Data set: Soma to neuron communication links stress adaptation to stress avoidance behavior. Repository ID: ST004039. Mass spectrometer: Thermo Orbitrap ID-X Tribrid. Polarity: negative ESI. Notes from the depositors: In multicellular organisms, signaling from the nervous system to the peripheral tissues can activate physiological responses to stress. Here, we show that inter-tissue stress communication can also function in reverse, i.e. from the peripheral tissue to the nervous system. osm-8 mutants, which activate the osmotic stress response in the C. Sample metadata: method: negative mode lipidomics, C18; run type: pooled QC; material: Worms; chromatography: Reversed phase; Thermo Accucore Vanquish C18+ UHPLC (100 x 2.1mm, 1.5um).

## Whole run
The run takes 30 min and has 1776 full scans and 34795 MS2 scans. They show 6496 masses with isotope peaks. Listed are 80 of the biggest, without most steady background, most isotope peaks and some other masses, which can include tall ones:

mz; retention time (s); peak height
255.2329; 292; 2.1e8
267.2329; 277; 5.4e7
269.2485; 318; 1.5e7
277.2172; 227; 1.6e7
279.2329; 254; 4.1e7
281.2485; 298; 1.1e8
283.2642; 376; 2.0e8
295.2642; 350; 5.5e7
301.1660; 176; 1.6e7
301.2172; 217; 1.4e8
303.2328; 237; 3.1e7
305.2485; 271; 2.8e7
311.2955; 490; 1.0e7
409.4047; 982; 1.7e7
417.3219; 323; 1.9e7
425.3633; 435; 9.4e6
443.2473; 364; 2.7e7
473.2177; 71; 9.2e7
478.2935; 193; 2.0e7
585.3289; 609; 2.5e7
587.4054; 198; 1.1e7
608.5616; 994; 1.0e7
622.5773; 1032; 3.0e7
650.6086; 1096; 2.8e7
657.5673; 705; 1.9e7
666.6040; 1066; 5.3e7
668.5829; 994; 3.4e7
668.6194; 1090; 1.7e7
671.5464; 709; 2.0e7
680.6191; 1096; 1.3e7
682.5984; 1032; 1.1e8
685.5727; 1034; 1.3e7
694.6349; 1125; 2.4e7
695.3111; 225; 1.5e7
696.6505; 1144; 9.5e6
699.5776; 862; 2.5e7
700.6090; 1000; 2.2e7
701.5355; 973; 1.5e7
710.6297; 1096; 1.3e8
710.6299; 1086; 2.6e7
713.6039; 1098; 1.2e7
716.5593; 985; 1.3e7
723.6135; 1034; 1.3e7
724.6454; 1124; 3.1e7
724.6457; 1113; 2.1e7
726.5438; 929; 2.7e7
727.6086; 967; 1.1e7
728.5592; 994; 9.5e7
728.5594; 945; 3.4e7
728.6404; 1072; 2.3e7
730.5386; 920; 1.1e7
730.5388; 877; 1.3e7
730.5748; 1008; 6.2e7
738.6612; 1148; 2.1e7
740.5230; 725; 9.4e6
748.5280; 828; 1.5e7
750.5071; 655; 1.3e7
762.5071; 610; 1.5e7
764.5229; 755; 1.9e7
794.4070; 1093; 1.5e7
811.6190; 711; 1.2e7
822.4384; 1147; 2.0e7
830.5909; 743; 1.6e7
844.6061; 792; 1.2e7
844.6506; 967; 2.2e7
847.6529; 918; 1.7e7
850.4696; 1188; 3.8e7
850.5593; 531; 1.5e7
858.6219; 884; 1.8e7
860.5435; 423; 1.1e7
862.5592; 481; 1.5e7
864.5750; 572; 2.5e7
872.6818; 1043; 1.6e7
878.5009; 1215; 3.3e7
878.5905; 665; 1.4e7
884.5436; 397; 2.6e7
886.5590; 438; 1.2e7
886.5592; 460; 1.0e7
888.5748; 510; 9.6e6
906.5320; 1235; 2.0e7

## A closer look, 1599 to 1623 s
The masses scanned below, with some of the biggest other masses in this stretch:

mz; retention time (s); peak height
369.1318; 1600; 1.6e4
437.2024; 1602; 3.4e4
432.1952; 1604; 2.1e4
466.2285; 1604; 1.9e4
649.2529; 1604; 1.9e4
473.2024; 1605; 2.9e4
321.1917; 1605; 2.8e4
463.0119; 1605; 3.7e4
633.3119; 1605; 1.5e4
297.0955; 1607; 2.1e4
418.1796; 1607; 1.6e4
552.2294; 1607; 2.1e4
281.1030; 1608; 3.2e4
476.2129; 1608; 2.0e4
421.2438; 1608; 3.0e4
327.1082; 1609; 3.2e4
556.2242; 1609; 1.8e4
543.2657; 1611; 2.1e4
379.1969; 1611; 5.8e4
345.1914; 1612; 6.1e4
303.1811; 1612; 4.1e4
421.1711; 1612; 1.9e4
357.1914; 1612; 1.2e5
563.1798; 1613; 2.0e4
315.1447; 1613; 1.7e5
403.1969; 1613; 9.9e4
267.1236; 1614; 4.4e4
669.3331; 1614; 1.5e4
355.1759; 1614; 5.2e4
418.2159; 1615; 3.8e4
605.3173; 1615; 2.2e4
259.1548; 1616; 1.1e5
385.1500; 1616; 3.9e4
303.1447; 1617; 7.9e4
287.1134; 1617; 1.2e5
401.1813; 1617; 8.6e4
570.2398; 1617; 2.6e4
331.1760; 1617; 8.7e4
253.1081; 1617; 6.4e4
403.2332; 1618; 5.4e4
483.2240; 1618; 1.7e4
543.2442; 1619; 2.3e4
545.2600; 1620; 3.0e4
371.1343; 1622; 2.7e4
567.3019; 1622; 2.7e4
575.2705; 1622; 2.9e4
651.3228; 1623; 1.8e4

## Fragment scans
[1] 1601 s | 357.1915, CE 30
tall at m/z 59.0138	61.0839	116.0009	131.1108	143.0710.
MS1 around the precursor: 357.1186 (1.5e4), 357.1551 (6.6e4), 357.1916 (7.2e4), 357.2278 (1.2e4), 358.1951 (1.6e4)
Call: Composition C18H29O7-; not identified further.
Fragment ions:
143.0710: C7H11O3-
59.0138: C2H3O2-

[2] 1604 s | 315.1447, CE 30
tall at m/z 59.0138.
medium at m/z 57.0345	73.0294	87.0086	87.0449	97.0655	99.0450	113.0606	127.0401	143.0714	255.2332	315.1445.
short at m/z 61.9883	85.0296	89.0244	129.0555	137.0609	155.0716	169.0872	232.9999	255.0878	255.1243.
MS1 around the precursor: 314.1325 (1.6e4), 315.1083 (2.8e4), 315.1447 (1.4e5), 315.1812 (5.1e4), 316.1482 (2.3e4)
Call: Tentative composition C15H23O7-.
Fragment ions:
315.1445: C15H23O7- (precursor)
255.1243: C13H19O5- (loss of C2H4O2)
143.0714: C7H11O3-
127.0401: C6H7O3-
113.0606: C6H9O2-
99.0450: C5H7O2-
97.0655: C6H9O-
89.0244: C3H5O3-
87.0449: C4H7O2-
87.0086: C3H3O3-
73.0294: C3H5O2-
59.0138: C2H3O2-
57.0345: C3H5O-

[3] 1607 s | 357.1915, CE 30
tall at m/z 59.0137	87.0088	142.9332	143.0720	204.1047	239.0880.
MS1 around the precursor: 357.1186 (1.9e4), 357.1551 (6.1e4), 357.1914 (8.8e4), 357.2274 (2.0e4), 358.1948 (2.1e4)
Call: Composition C18H29O7-; not identified further.
Fragment ions:
143.0720: C7H11O3-
87.0088: C3H3O3-
59.0137: C2H3O2-

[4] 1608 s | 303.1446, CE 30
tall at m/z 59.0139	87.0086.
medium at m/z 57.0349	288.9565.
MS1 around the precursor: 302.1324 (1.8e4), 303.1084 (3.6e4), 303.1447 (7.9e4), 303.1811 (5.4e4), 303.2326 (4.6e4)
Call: Composition C14H23O7-; not identified further.
Fragment ions:
87.0086: C3H3O3-
59.0139: C2H3O2-
57.0349: C3H5O-

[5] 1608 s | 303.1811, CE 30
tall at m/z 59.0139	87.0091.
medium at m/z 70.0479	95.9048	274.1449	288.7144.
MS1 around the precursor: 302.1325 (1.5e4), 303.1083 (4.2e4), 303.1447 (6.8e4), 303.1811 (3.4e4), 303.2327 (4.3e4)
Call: Tentative composition C15H27O6-. The spectrum may be mixed.
Fragment ions:
87.0091: C3H3O3-
59.0139: C2H3O2-

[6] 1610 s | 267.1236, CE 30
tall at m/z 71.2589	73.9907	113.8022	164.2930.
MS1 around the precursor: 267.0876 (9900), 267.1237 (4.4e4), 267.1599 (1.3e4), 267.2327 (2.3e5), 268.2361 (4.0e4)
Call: Composition C14H19O5-; not identified further. This ion alone may not settle the call. The spectrum may be mixed.

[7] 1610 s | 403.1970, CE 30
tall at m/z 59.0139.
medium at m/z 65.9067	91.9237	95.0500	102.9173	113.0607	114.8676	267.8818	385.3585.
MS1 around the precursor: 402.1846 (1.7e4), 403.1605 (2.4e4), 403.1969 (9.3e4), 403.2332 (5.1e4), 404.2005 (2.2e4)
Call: Tentative composition C19H31O9-. A better scan would help confirm this. Much of the strong signal is not assigned to this ion. The spectrum may be mixed.

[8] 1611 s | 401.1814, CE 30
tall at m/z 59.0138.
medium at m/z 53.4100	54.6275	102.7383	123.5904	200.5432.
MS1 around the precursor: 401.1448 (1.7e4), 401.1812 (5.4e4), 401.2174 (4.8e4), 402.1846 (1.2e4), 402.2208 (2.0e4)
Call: Composition C19H29O9-; not identified further. A better scan would help confirm this. Much of the strong signal is not assigned to this ion. The spectrum may be mixed.

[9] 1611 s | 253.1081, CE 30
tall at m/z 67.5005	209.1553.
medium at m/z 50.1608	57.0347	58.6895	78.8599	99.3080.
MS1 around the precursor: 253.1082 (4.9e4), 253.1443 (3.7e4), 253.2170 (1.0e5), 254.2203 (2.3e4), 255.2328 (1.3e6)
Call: Tentative composition C13H17O5-. This ion alone may not settle the call. The spectrum may be mixed.

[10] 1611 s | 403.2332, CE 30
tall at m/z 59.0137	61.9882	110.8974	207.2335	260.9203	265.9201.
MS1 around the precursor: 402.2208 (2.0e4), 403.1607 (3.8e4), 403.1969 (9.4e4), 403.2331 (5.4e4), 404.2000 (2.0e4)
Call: Tentative composition C20H35O8-. Much of the strong signal is not assigned to this ion. The spectrum may be mixed.

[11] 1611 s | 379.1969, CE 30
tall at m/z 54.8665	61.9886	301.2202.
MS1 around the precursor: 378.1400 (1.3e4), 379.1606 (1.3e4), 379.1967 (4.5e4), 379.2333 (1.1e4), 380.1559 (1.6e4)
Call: Tentative composition C17H31O9-. A better scan would help confirm this. Much of the strong signal is not assigned to this ion.

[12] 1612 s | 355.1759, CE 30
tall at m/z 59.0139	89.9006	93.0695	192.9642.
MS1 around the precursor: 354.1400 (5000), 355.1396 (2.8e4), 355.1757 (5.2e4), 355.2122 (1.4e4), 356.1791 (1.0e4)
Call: Tentative composition C18H27O7-.

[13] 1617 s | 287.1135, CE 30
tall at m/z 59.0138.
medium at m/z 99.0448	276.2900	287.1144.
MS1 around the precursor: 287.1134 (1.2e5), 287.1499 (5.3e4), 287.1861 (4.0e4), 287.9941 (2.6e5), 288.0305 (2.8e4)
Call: Composition C13H19O7-; not identified further.
Fragment ions:
287.1144: C13H19O7- (precursor)
99.0448: C5H7O2-
59.0138: C2H3O2-

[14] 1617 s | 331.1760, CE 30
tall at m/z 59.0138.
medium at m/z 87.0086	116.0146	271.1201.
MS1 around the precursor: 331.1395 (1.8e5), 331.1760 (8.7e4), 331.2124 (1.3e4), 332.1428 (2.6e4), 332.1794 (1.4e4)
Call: Composition C16H27O7-; not identified further.
Fragment ions:
87.0086: C3H3O3-
59.0138: C2H3O2-

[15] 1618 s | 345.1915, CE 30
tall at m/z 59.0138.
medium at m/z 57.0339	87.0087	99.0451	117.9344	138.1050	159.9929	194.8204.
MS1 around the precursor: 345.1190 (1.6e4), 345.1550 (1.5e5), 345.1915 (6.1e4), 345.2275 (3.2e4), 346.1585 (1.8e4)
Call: Composition C17H29O7-; not identified further.
Fragment ions:
99.0451: C5H7O2-
87.0087: C3H3O3-
59.0138: C2H3O2-
57.0339: C3H5O-

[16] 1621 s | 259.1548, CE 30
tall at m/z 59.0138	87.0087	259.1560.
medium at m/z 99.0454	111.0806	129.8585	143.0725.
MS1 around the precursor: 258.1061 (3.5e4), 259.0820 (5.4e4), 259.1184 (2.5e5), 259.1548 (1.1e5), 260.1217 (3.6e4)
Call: Composition C13H23O5-; not identified further.
Fragment ions:
259.1560: C13H23O5- (precursor)
111.0806: C7H11O-
99.0454: C5H7O2-
87.0087: C3H3O3-
59.0138: C2H3O2-

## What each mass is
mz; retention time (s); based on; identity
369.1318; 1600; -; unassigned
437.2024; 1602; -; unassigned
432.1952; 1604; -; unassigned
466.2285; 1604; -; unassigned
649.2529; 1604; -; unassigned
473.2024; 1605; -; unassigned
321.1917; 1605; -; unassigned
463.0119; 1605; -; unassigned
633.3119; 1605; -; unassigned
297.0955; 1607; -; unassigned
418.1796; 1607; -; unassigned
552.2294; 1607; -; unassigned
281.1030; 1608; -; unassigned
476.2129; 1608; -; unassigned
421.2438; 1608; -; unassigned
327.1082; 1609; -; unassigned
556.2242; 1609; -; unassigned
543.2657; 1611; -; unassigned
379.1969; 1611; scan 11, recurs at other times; tentatively C17H31O9- (the spectrum may be mixed) (perhaps background, or a peak's tail)
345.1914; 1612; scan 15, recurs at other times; C17H29O7- (perhaps background, or a peak's tail)
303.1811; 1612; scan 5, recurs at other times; tentatively C15H27O6- (the spectrum may be mixed) (perhaps background, or a peak's tail)
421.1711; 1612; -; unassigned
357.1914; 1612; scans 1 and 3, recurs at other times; C18H29O7- (perhaps background, or a peak's tail)
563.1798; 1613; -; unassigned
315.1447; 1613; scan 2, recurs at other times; tentatively C15H23O7- (perhaps background, or a peak's tail)
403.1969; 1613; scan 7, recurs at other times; tentatively C19H31O9- (the spectrum may be mixed) (perhaps background, or a peak's tail)
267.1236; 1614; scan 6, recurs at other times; probably C14H19O5- (the spectrum may be mixed) (perhaps background, or a peak's tail)
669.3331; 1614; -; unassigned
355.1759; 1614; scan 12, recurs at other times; tentatively C18H27O7- (perhaps background, or a peak's tail)
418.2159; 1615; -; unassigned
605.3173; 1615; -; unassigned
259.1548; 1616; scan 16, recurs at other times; C13H23O5- (perhaps background, or a peak's tail)
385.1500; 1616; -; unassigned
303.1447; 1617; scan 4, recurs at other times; C14H23O7- (perhaps background, or a peak's tail)
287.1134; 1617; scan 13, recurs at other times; C13H19O7- (perhaps background, or a peak's tail)
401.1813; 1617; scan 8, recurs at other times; probably C19H29O9- (the spectrum may be mixed) (perhaps background, or a peak's tail)
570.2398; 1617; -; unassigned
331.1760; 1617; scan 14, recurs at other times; C16H27O7- (perhaps background, or a peak's tail)
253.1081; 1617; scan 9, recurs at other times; tentatively C13H17O5- (the spectrum may be mixed) (perhaps background, or a peak's tail)
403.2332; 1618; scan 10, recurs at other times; tentatively C20H35O8- (the spectrum may be mixed) (perhaps background, or a peak's tail)
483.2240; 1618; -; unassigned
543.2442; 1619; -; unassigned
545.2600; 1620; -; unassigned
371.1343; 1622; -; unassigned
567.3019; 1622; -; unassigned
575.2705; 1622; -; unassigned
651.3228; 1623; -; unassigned